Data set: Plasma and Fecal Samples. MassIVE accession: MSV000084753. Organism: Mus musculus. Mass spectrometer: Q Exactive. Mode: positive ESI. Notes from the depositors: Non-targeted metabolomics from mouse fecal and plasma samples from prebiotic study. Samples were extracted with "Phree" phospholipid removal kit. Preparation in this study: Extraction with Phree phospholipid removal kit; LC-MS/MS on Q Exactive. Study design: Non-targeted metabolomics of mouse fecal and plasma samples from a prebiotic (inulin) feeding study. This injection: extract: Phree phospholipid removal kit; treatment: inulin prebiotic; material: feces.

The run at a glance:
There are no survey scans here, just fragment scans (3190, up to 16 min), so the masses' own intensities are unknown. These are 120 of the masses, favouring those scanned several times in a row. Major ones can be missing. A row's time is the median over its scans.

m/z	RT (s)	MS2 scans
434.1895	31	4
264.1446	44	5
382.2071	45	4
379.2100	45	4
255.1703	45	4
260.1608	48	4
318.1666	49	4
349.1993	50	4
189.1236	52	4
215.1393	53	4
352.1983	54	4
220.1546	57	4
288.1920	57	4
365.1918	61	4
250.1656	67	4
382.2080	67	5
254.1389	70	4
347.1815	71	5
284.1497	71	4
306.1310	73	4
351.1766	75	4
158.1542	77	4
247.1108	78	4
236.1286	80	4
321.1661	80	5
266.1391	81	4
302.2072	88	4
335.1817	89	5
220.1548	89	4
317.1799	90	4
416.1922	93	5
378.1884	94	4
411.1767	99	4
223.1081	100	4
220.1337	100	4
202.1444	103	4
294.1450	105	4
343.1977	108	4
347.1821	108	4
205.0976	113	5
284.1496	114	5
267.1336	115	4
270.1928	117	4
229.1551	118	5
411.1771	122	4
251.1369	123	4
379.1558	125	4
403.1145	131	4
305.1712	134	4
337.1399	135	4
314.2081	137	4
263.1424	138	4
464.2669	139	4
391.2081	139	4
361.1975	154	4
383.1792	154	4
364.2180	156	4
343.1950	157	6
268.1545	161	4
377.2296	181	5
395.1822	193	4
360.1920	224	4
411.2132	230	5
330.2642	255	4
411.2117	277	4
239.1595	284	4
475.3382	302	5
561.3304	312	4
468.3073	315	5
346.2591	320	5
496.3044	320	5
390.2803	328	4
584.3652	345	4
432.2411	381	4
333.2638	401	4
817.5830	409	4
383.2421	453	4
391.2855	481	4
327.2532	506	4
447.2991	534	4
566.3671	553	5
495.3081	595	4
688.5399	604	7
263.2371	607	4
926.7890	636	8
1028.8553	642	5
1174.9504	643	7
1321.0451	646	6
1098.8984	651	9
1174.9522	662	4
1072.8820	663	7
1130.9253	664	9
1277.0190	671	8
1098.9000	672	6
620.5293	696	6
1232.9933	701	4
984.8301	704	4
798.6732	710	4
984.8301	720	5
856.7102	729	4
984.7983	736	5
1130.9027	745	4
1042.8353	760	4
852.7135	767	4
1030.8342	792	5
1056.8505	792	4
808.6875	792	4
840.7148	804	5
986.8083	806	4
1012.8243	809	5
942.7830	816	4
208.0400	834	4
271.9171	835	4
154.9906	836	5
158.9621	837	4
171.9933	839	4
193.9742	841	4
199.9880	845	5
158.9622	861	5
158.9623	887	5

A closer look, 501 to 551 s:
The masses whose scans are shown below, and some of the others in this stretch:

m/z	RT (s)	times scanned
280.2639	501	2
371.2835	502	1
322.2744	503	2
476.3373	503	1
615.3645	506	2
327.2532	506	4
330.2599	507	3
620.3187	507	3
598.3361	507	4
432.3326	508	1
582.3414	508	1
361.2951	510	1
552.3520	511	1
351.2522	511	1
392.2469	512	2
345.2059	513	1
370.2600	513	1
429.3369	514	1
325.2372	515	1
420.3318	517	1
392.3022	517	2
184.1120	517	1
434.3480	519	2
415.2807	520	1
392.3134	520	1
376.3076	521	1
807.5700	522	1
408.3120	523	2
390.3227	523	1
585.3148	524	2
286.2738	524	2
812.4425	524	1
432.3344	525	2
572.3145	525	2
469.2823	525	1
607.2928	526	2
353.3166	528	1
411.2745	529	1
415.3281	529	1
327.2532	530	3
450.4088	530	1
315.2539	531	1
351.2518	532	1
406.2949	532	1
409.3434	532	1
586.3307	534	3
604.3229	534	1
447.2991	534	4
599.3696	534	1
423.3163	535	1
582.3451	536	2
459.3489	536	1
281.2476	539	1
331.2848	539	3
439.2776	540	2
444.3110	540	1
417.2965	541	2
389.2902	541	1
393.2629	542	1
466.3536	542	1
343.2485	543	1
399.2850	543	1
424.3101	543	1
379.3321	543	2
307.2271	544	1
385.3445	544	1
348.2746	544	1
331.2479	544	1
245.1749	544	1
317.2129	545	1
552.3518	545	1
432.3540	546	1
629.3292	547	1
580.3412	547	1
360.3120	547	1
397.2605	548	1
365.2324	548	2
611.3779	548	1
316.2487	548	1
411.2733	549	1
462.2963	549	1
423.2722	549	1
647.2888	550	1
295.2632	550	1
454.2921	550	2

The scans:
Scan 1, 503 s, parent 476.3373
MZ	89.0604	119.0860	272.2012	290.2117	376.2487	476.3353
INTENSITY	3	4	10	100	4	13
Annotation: The ion is best explained as C28H46NO5+.
Assigned peaks:
  119.0860 = C9H11+
  272.2012 = C18H26NO+
  290.2117 = C18H28NO2+
  376.2487 = C22H34NO4+
  476.3353 = C28H46NO5+ (precursor)

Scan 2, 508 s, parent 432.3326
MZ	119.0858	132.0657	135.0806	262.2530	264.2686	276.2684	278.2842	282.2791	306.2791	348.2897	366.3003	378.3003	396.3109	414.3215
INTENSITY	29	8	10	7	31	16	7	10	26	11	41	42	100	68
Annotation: Likely formula C23H45NO6 ([M+H]+, ion C23H46NO6+). Estimated probability 0.78.
Assigned peaks:
  119.0858 = C9H11+
  132.0657 = C5H10NO3+
  135.0806 = C9H11O+
  264.2686 = C18H34N+
  278.2842 = C19H36N+
  282.2791 = C18H36NO+
  306.2791 = C20H36NO+
  348.2897 = C22H38NO2+
  366.3003 = C22H40NO3+
  378.3003 = C23H40NO3+ (3 H2O lost)
  396.3109 = C23H42NO4+ (2 H2O lost)
  414.3215 = C23H44NO5+ (H2O lost)

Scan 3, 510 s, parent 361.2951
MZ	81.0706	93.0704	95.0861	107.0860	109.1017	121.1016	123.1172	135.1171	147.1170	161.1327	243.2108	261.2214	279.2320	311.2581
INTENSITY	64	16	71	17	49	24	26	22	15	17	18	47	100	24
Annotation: Likely formula C20H40O5 ([M+H]+, ion C20H41O5+). Estimated probability 0.99.
Assigned peaks:
  81.0706 = C6H9+
  93.0704 = C7H9+
  95.0861 = C7H11+
  107.0860 = C8H11+
  109.1017 = C8H13+
  121.1016 = C9H13+
  123.1172 = C9H15+
  135.1171 = C10H15+
  147.1170 = C11H15+
  161.1327 = C12H17+
  243.2108 = C18H27+
  261.2214 = C18H29O+
  279.2320 = C18H31O2+
  311.2581 = C19H35O3+

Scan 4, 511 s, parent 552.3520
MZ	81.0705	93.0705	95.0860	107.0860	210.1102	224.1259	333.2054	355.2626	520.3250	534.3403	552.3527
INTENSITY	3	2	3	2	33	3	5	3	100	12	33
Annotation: Likely formula C28H51NO8 ([M+Na]+, ion C28H51NNaO8+). Estimated probability 0.94.
Assigned peaks:
  210.1102 = C9H17NNaO3+
  333.2054 = C18H30NaO4+
  520.3250 = C27H47NNaO7+ (CH4O lost)
  534.3403 = C28H49NNaO7+ (H2O lost)
  552.3527 = C28H51NNaO8+ (precursor)

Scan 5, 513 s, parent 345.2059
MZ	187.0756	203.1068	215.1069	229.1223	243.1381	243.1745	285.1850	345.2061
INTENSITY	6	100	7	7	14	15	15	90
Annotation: Likely formula C21H28O4 ([M+H]+, ion C21H29O4+). Estimated probability 0.99.
Assigned peaks:
  187.0756 = C12H11O2+
  203.1068 = C13H15O2+
  215.1069 = C14H15O2+
  229.1223 = C15H17O2+
  243.1381 = C16H19O2+
  243.1745 = C17H23O+
  285.1850 = C19H25O2+ (C2H4O2 lost)
  345.2061 = C21H29O4+ (precursor)
Possible structures for C21H28O4 [M+H]+ (probability):
  0.13 COC(=O)C1(C)CCCC2(C)c3cc(O)c(C(C)C)cc3C(=O)CC12
  0.10 COC(=O)C1(C)CCCC2(C)c3cc(OC)c(C(C)=O)cc3CCC12
  0.05 COC(=O)C1(C)CCCC2(C)c3ccc(C(C)C)cc3OC(=O)CC12
  0.72 none of these

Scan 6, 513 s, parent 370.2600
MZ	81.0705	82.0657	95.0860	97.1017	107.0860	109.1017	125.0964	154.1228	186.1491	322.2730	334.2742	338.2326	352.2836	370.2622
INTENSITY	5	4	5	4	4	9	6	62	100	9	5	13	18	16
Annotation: Likely formula C20H35NO5 ([M+H]+, ion C20H36NO5+). Estimated probability 0.96.
Assigned peaks:
  81.0705 = C6H9+
  95.0860 = C7H11+
  97.1017 = C7H13+
  107.0860 = C8H11+
  109.1017 = C8H13+
  125.0964 = C8H13O+
  154.1228 = C9H16NO+
  186.1491 = C10H20NO2+
  338.2326 = C19H32NO4+ (CH4O lost)
  370.2622 = C20H36NO5+ (precursor)
Possible structures for C20H35NO5 [M+H]+ (probability):
  0.12 COC(=O)CC1(CNC(=O)CCCCCCCCC(=O)O)CCCCC1 (in silico)
  0.88 none of these

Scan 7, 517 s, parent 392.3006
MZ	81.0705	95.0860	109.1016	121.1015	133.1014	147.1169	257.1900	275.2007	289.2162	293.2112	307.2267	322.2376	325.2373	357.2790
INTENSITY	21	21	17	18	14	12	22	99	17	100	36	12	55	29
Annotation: Likely formula C20H38O6 ([M+NH4]+, ion C20H42NO6+). Estimated probability 0.98. Class: Fatty Acyls.
Assigned peaks:
  81.0705 = C6H9+
  95.0860 = C7H11+
  109.1016 = C8H13+
  121.1015 = C9H13+
  133.1014 = C10H13+
  147.1169 = C11H15+
  275.2007 = C18H27O2+
  289.2162 = C19H29O2+
  293.2112 = C18H29O3+
  307.2267 = C19H31O3+
  322.2376 = C19H32NO3+
  325.2373 = C19H33O4+
Possible structures for C20H38O6 [M+NH4]+ (probability):
  0.20 Dimethyl (+/-)-phloionate, COC(=O)CCCCCCCC(O)C(O)CCCCCCCC(=O)OC
  0.80 none of these

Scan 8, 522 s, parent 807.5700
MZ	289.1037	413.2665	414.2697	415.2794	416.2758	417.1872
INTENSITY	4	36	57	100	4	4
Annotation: The ion is C48H80NaO8+.

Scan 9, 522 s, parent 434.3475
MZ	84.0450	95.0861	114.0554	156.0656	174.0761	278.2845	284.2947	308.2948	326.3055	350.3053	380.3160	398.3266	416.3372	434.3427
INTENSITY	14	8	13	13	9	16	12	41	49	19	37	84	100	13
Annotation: Likely formula C23H47NO6 ([M+H]+, ion C23H48NO6+). Estimated probability 0.99.
Assigned peaks:
  84.0450 = C4H6NO+
  95.0861 = C7H11+
  114.0554 = C5H8NO2+
  156.0656 = C7H10NO3+
  174.0761 = C7H12NO4+
  284.2947 = C18H38NO+
  308.2948 = C20H38NO+
  326.3055 = C20H40NO2+
  350.3053 = C22H40NO2+
  380.3160 = C23H42NO3+ (3 H2O lost)
  398.3266 = C23H44NO4+ (2 H2O lost)
  416.3372 = C23H46NO5+ (H2O lost)

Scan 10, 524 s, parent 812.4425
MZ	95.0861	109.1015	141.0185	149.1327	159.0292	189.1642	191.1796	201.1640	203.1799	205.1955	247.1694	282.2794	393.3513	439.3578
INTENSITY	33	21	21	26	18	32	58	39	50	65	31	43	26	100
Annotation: The ion is C41H66NO15+. Estimated probability 0.95. Class: Prenol lipids.
Assigned peaks:
  95.0861 = C7H11+
  109.1015 = C8H13+
  141.0185 = C6H5O4+
  149.1327 = C11H17+
  159.0292 = C6H7O5+
  189.1642 = C14H21+
  191.1796 = C14H23+
  201.1640 = C15H21+
  203.1799 = C15H23+
  205.1955 = C15H25+
  247.1694 = C16H23O2+
  282.2794 = C18H36NO+
  393.3513 = C29H45+
  439.3578 = C30H47O2+

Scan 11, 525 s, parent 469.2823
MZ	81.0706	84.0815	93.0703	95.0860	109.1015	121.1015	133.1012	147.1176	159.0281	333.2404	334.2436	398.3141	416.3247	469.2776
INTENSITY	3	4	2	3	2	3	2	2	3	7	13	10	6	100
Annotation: By mass alone: 147.1176 C11H15+, 133.1012 C10H13+, 121.1015 C9H13+, 109.1015 C8H13+, 95.0860 C7H11+, 93.0703 C7H9+, 84.0815 C5H10N+, 81.0706 C6H9+. Often a marker: 84.0815 (lysine or pipecolate immonium); isomers are possible. Formula: undetermined. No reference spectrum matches.

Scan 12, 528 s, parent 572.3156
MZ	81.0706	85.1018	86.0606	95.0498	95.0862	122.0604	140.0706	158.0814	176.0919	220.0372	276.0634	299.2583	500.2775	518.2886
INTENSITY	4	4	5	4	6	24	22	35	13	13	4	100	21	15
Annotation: By mass alone: 122.0604 C7H8NO+, 95.0862 C7H11+, 86.0606 C4H8NO+. Formula: undetermined. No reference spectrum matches.

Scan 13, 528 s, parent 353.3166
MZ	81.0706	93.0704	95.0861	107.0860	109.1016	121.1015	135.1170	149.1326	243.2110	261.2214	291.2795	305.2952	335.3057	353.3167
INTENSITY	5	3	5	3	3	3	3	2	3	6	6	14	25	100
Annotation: Tentative composition C21H41N2O2+. Estimated probability 0.78.
Assigned peaks:
  81.0706 = C6H9+
  93.0704 = C7H9+
  95.0861 = C7H11+
  107.0860 = C8H11+
  109.1016 = C8H13+
  121.1015 = C9H13+
  135.1170 = C10H15+
  149.1326 = C11H17+
  243.2110 = C18H27+
  261.2214 = C18H29O+
  291.2795 = C19H35N2+ (C2H6O2 lost)
  305.2952 = C20H37N2+ (CH4O2 lost)
  335.3057 = C21H39N2O+ (H2O lost)
  353.3167 = C21H41N2O2+ (precursor)

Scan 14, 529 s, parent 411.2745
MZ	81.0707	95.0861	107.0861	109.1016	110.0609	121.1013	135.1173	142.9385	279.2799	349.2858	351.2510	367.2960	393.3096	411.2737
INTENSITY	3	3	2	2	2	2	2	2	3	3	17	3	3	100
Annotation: By mass alone: 135.1173 C10H15+, 121.1013 C9H13+, 110.0609 C6H8NO+, 109.1016 C8H13+, 107.0861 C8H11+, 95.0861 C7H11+, 81.0707 C6H9+. Formula: undetermined. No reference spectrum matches.

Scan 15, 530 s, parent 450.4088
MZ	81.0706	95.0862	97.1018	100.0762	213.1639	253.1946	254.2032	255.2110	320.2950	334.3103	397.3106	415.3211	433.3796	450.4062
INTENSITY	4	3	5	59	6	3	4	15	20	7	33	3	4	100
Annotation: Likely formula C27H51N3O2 ([M+H]+, ion C27H52N3O2+). Estimated probability 0.90.
Assigned peaks:
  81.0706 = C6H9+
  95.0862 = C7H11+
  97.1018 = C7H13+
  100.0762 = C5H10NO+
  213.1639 = C16H21+
  320.2950 = C21H38NO+
  334.3103 = C22H40NO+
  433.3796 = C27H49N2O2+ (NH3 lost)
  450.4062 = C27H52N3O2+ (precursor)
Possible structures for C27H51N3O2 [M+H]+ (probability):
  0.08 CCCCCC=CCC=CCCCCCCCC(=O)NCCCCNCCCNC(C)=O (in silico)
  0.92 none of these

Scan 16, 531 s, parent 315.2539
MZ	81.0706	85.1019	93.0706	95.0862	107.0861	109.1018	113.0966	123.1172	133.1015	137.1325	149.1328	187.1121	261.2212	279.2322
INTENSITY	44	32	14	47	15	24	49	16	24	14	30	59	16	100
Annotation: Likely formula C18H34O4 ([M+H]+, ion C18H35O4+). Estimated probability 0.77.
Assigned peaks:
  81.0706 = C6H9+
  85.1019 = C6H13+
  93.0706 = C7H9+
  95.0862 = C7H11+
  107.0861 = C8H11+
  109.1018 = C8H13+
  113.0966 = C7H13O+
  123.1172 = C9H15+
  133.1015 = C10H13+
  137.1325 = C10H17+
  149.1328 = C11H17+
  261.2212 = C18H29O+ (3 H2O lost)
  279.2322 = C18H31O2+ (2 H2O lost)
Possible structures for C18H34O4 [M+H]+ (probability):
  0.10 18-hydroxy-(9,10)-epoxy-octadecanoate, O=C(O)CCCCCCCC1OC1CCCCCCCCO
  0.90 none of these

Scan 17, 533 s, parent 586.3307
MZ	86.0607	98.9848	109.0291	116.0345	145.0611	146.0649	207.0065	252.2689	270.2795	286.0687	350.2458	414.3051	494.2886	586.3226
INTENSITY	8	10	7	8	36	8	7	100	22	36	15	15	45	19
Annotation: By mass alone: 145.0611 C5H9N2O3+, 116.0345 C4H6NO3+, 109.0291 C6H5O2+, 86.0607 C4H8NO+. Formula: undetermined. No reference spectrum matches.

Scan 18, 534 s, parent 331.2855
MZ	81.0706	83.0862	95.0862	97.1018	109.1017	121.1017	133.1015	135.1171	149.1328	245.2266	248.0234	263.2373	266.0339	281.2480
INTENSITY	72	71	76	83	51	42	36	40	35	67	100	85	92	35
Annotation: Likely formula C19H38O4 ([M+H]+, ion C19H39O4+). Estimated probability 0.98. Class: Fatty Acyls.
Assigned peaks:
  81.0706 = C6H9+
  83.0862 = C6H11+
  95.0862 = C7H11+
  97.1018 = C7H13+
  109.1017 = C8H13+
  121.1017 = C9H13+
  133.1015 = C10H13+
  135.1171 = C10H15+
  149.1328 = C11H17+
  245.2266 = C18H29+
  263.2373 = C18H31O+
  281.2480 = C18H33O2+
Possible structures for C19H38O4 [M+H]+ (probability):
  0.17 methyl 10,18-dihydroxyoctadecanoate, COC(=O)CCCCCCCCC(O)CCCCCCCCO
  0.16 methyl 9,18-dihydroxyoctadecanoate, COC(=O)CCCCCCCC(O)CCCCCCCCCO
  0.06 methyl 9,10-dihydroxyoctadecanoate, CCCCCCCCC(O)C(O)CCCCCCCC(=O)OC
  0.61 none of these

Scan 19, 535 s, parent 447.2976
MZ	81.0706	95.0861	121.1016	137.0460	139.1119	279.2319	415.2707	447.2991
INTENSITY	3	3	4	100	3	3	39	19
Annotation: Losses from the precursor: CH4O to 415.2707. By mass alone: 137.0460 C5H5N4O+. Formula candidates: C24H39N4O4+ 0.22. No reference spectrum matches.

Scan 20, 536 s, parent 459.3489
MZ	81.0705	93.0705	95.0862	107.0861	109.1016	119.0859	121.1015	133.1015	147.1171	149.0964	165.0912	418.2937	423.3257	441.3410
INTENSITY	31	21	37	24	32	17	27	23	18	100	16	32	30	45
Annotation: By mass alone: 149.0964 C10H13O+, 147.1171 C11H15+, 133.1015 C10H13+, 121.1015 C9H13+, 119.0859 C9H11+, 109.1016 C8H13+, 107.0861 C8H11+, 95.0862 C7H11+, 93.0705 C7H9+, 81.0705 C6H9+. Formula candidates: C26H51O4S+ 0.11. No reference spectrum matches.

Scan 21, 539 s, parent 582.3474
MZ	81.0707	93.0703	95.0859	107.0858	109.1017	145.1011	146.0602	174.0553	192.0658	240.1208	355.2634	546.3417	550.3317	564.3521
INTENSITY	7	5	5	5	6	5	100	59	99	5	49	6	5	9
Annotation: By mass alone: 145.1011 C11H13+, 109.1017 C8H13+, 107.0858 C8H11+, 81.0707 C6H9+. Formula candidates: C31H52NO7S+ 0.38. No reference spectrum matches. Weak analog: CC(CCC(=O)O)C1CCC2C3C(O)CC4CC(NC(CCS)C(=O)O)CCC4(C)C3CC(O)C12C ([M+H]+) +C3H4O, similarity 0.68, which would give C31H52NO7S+.

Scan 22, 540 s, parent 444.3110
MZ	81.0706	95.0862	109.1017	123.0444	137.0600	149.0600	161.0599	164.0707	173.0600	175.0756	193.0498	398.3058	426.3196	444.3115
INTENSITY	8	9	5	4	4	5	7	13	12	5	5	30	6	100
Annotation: Tentative composition C27H42NO4+. Estimated probability 0.80.
Assigned peaks:
  81.0706 = C6H9+
  95.0862 = C7H11+
  109.1017 = C8H13+
  123.0444 = C7H7O2+
  137.0600 = C8H9O2+
  149.0600 = C9H9O2+
  161.0599 = C10H9O2+
  164.0707 = C9H10NO2+
  173.0600 = C11H9O2+
  175.0756 = C11H11O2+
  193.0498 = C10H9O4+
  398.3058 = C26H40NO2+ (CH2O2 lost)
  444.3115 = C27H42NO4+ (precursor)

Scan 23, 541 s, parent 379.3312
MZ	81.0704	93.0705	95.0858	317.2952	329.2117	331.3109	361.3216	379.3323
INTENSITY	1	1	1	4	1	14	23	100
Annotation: The ion is C23H43N2O2+. Estimated probability 1.00.
Assigned peaks:
  317.2952 = C21H37N2+ (C2H6O2 lost)
  331.3109 = C22H39N2+ (CH4O2 lost)
  361.3216 = C23H41N2O+ (H2O lost)
  379.3323 = C23H43N2O2+ (precursor)

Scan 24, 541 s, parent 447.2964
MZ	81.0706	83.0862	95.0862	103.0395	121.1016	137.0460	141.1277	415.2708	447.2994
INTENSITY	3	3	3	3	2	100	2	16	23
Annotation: Losses from the precursor: CH4O to 415.2708. By mass alone: 137.0460 C5H5N4O+. Formula candidates: C24H39N4O4+ 0.25. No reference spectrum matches.

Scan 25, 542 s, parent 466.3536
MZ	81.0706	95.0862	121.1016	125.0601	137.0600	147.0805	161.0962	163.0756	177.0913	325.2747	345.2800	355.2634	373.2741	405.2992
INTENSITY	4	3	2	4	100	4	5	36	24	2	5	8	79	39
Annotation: Precursor ion composition C27H48NO5+; no structure assigned.
Assigned peaks:
  137.0600 = C8H9O2+
  161.0962 = C11H13O+
  163.0756 = C10H11O2+
  177.0913 = C11H13O2+
  345.2800 = C23H37O2+
  355.2634 = C24H35O2+
  373.2741 = C24H37O3+
  405.2992 = C25H41O4+ (C2H7NO lost)

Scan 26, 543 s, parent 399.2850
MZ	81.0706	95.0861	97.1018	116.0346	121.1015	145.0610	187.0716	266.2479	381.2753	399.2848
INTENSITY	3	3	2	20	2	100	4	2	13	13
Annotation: The ion is C21H39N2O5+. Estimated probability 0.92.
Assigned peaks:
  116.0346 = C4H6NO3+
  145.0610 = C5H9N2O3+
  187.0716 = C7H11N2O4+
  381.2753 = C21H37N2O4+ (H2O lost)
  399.2848 = C21H39N2O5+ (precursor)

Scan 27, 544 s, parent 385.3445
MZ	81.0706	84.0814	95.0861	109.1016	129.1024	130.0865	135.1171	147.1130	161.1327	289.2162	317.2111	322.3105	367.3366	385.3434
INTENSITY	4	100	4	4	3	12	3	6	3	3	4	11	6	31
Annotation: Likely formula C22H44N2O3 ([M+H]+, ion C22H45N2O3+). Estimated probability 0.95.
Assigned peaks:
  81.0706 = C6H9+
  84.0814 = C5H10N+
  130.0865 = C6H12NO2+
  147.1130 = C6H15N2O2+
  322.3105 = C21H40NO+ (CH5NO2 lost)
  385.3434 = C22H45N2O3+ (precursor)
Possible structures for C22H44N2O3 [M+H]+ (probability):
  0.18 2-amino-6-(hexadecanoylamino)hexanoic acid, CCCCCCCCCCCCCCCC(=O)NCCCCC(N)C(=O)O
  0.12 Lys-C16:0, CCCCCCCCCCCCCCCC(=O)NC(CCCCN)C(=O)O
  0.70 none of these

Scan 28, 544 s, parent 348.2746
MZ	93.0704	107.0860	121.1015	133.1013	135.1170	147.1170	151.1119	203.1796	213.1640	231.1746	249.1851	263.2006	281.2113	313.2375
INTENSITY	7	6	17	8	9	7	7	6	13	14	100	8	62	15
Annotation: Likely formula C18H34O5 ([M+NH4]+, ion C18H38NO5+). Estimated probability 0.95.
Assigned peaks:
  93.0704 = C7H9+
  107.0860 = C8H11+
  121.1015 = C9H13+
  133.1013 = C10H13+
  135.1170 = C10H15+
  147.1170 = C11H15+
  151.1119 = C10H15O+
  203.1796 = C15H23+
  231.1746 = C16H23O+
  249.1851 = C16H25O2+
  263.2006 = C17H27O2+
  281.2113 = C17H29O3+
  313.2375 = C18H33O4+ (H2O + NH3 lost)
Possible structures for C18H34O5 [M+NH4]+ (probability):
  0.11 COC(=O)CCCCCCCC(O)CCCCCCC(=O)OC (in silico)
  0.03 COC(=O)CCCCCCCCC(O)CCCCCC(=O)OC (in silico)
  0.86 none of these

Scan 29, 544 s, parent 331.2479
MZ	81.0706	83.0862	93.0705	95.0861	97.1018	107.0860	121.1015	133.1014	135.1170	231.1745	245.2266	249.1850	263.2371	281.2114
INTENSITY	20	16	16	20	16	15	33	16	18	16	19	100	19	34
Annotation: Comes out with scan 28, and the two masses fit one molecule, C18H34O5, as [M+NH4]+ there and [M+H]+ here. That would make the ion C18H35O5+.
Assigned peaks:
  81.0706 = C6H9+
  83.0862 = C6H11+
  93.0705 = C7H9+
  95.0861 = C7H11+
  97.1018 = C7H13+
  107.0860 = C8H11+
  121.1015 = C9H13+
  133.1014 = C10H13+
  135.1170 = C10H15+
  231.1745 = C16H23O+
  249.1850 = C16H25O2+
  281.2114 = C17H29O3+
Possible structures for C18H34O5 [M+H]+ (probability):
  0.12 COC(=O)CCCCCCCC(O)CCCCCCC(=O)OC (in silico)
  0.88 none of these

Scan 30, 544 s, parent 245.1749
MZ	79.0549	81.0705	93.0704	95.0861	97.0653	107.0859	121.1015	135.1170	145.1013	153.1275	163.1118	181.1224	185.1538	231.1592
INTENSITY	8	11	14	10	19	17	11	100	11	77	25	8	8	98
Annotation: Likely formula C13H24O4 ([M+H]+, ion C13H25O4+). Estimated probability 1.00. Class: Fatty Acyls.
Assigned peaks:
  79.0549 = C6H7+
  81.0705 = C6H9+
  93.0704 = C7H9+
  95.0861 = C7H11+
  97.0653 = C6H9O+
  107.0859 = C8H11+
  121.1015 = C9H13+
  135.1170 = C10H15+
  145.1013 = C11H13+
  153.1275 = C10H17O+ (C3H8O3 lost)
  163.1118 = C11H15O+
  181.1224 = C11H17O2+
  185.1538 = C11H21O2+ (C2H4O2 lost)
  231.1592 = C12H23O4+ (CH2 lost)
Possible structures for C13H24O4 [M+H]+ (probability):
  0.14 Dimethyl undecanedioate, COC(=O)CCCCCCCCCC(=O)OC
  0.04 12-methoxy-12-oxododecanoic acid, COC(=O)CCCCCCCCCCC(=O)O
  0.82 none of these

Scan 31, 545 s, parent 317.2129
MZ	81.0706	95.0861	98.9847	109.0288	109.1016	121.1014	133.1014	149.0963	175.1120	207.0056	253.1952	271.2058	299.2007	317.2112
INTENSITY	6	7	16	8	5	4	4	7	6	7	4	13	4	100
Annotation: Tentative composition C20H29O3+. Estimated probability 0.88.
Assigned peaks:
  81.0706 = C6H9+
  95.0861 = C7H11+
  109.0288 = C6H5O2+
  109.1016 = C8H13+
  121.1014 = C9H13+
  133.1014 = C10H13+
  149.0963 = C10H13O+
  175.1120 = C12H15O+
  253.1952 = C19H25+ (CH2O2 + H2O lost)
  271.2058 = C19H27O+ (CH2O2 lost)
  299.2007 = C20H27O2+ (H2O lost)
  317.2112 = C20H29O3+ (precursor)

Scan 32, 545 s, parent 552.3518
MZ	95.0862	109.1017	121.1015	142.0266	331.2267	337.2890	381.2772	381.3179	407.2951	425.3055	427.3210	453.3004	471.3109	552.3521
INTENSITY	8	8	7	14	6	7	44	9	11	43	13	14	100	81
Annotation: Tentative composition C30H50NO8+. Estimated probability 0.69.
Assigned peaks:
  95.0862 = C7H11+
  109.1017 = C8H13+
  121.1015 = C9H13+
  142.0266 = C6H6O4+•
  331.2267 = C21H31O3+
  337.2890 = C25H37+
  381.3179 = C27H41O+
  407.2951 = C28H39O2+
  425.3055 = C28H41O3+
  427.3210 = C28H43O3+
  453.3004 = C29H41O4+
  471.3109 = C29H43O5+
  552.3521 = C30H50NO8+ (precursor)

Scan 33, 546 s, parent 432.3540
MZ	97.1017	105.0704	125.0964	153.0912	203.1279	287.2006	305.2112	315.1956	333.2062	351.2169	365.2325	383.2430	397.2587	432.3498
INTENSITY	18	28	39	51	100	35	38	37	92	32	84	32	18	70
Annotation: By mass alone: 125.0964 C8H13O+, 105.0704 C8H9+, 97.1017 C7H13+. Formula: undetermined. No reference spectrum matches.

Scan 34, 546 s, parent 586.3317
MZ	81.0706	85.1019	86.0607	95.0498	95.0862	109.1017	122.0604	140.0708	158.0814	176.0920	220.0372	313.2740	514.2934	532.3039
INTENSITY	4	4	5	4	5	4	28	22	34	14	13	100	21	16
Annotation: Likely formula C26H52NO11P ([M+H]+, ion C26H53NO11P+). Estimated probability 0.71.
Assigned peaks:
  81.0706 = C6H9+
  85.1019 = C6H13+
  86.0607 = C4H8NO+
  95.0498 = C6H7O+
  95.0862 = C7H11+
  122.0604 = C7H8NO+
  140.0708 = C7H10NO2+
  158.0814 = C7H12NO3+
  176.0920 = C7H14NO4+
  220.0372 = C7H11NO5P+
  313.2740 = C19H37O3+
  514.2934 = C26H45NO7P+
  532.3039 = C26H47NO8P+ (3 H2O lost)

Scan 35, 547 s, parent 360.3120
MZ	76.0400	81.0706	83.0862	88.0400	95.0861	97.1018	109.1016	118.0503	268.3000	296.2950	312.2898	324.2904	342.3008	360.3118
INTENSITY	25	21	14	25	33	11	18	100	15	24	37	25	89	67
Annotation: Likely formula C20H41NO4 ([M+H]+, ion C20H42NO4+). Estimated probability 0.71.
Assigned peaks:
  76.0400 = C2H6NO2+
  81.0706 = C6H9+
  83.0862 = C6H11+
  88.0400 = C3H6NO2+
  95.0861 = C7H11+
  97.1018 = C7H13+
  109.1016 = C8H13+
  118.0503 = C4H8NO3+
  268.3000 = C18H38N+ (C2H4O4 lost)
  296.2950 = C19H38NO+ (CH2O2 + H2O lost)
  312.2898 = C19H38NO2+ (CH4O2 lost)
  324.2904 = C20H38NO2+ (2 H2O lost)
  342.3008 = C20H40NO3+ (H2O lost)
  360.3118 = C20H42NO4+ (precursor)

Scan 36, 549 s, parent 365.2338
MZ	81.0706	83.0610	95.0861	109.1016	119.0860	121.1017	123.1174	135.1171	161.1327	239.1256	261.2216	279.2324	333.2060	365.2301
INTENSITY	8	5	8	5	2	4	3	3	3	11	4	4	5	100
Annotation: By mass alone: 161.1327 C12H17+, 135.1171 C10H15+, 123.1174 C9H15+, 121.1017 C9H13+, 119.0860 C9H11+, 109.1016 C8H13+, 95.0861 C7H11+, 83.0610 C4H7N2+, 81.0706 C6H9+. Formula: undetermined. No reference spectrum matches.

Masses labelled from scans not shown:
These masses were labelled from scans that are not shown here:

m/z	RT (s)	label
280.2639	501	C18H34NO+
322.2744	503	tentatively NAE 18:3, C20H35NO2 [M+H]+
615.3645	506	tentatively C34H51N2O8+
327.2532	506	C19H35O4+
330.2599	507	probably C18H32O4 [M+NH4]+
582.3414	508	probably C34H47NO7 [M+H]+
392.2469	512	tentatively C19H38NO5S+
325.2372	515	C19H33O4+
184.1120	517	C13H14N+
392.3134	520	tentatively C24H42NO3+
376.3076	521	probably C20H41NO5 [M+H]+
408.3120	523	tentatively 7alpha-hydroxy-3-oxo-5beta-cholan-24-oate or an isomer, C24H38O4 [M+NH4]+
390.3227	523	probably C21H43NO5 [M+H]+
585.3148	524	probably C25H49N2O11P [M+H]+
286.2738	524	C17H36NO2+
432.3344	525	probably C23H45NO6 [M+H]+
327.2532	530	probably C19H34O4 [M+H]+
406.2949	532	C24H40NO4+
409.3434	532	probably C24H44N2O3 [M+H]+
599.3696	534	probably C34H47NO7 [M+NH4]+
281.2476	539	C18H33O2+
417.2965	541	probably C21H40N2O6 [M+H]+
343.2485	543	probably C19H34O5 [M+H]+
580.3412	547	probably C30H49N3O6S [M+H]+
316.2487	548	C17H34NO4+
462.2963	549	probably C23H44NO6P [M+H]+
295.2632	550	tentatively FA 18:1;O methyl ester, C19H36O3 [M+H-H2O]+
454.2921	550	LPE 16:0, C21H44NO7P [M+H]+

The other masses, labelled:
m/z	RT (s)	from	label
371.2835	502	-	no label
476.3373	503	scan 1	C28H46NO5+
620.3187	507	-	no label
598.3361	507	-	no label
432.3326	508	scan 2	probably C23H45NO6 [M+H]+
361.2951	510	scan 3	probably C20H40O5 [M+H]+
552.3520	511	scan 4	probably C28H51NO8 [M+Na]+
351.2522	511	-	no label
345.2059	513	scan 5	probably C21H28O4 [M+H]+
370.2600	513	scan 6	probably C20H35NO5 [M+H]+
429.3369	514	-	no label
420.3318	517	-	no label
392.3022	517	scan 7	probably C20H38O6 [M+NH4]+
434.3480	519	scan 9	probably C23H47NO6 [M+H]+
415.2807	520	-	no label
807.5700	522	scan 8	probably C48H80NaO8+
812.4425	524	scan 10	C41H66NO15+
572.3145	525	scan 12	no label
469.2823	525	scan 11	no label
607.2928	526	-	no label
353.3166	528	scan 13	tentatively C21H41N2O2+
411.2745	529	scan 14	no label
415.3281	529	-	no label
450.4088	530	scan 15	probably C27H51N3O2 [M+H]+
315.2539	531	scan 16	probably C18H34O4 [M+H]+
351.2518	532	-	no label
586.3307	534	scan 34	probably C26H52NO11P [M+H]+
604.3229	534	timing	probably [M+Na]+ of the molecule that gives 599.3696 (C34H47NO7)
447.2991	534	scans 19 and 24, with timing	probably [M+K]+ of the molecule that gives 409.3434 (C24H44N2O3)
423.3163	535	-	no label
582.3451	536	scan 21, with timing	probably [M+H]+ of the molecule that gives 599.3696 (C34H47NO7)
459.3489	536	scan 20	no label
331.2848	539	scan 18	probably C19H38O4 [M+H]+
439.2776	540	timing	probably [M+Na]+ of the molecule that gives 417.2965 (C21H40N2O6)
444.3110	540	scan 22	tentatively C27H42NO4+
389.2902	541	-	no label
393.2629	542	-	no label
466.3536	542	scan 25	C27H48NO5+
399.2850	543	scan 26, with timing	probably [M+H-H2O]+ of the molecule that gives 417.2965 (C21H40N2O6)
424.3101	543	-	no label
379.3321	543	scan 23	C23H43N2O2+
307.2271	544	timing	probably [M+H-2H2O]+ of the molecule that gives 343.2485 (C19H34O5)
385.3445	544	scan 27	probably C22H44N2O3 [M+H]+
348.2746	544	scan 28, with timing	probably [M+NH4]+ of the molecule that gives 331.2479 (C18H34O5)
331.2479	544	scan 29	probably C18H34O5 [M+H]+
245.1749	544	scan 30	probably C13H24O4 [M+H]+
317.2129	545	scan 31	tentatively C20H29O3+
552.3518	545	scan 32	tentatively C30H50NO8+
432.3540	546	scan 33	no label
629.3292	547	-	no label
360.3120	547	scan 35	probably C20H41NO4 [M+H]+
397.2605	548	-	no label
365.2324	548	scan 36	no label
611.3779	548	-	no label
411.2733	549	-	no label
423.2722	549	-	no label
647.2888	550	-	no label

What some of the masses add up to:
- At 532 s, 2 masses probably come from one molecule, C24H44N2O3: 409.3434 [M+H]+ and 447.2991 [M+K]+.
- At 534 s, 3 masses probably come from one molecule, C34H47NO7: 599.3696 [M+NH4]+, 582.3451 [M+H]+ and 604.3229 [M+Na]+.
- At 541 s, 3 masses probably come from one molecule, C21H40N2O6: 417.2965 [M+H]+, 439.2776 [M+Na]+ and 399.2850 [M+H-H2O]+.
- At 543 s, 2 masses probably come from one molecule, C19H34O5: 343.2485 [M+H]+ and 307.2271 [M+H-2H2O]+.
- At 544 s, 2 masses probably come from one molecule, C18H34O5: 331.2479 [M+H]+ and 348.2746 [M+NH4]+.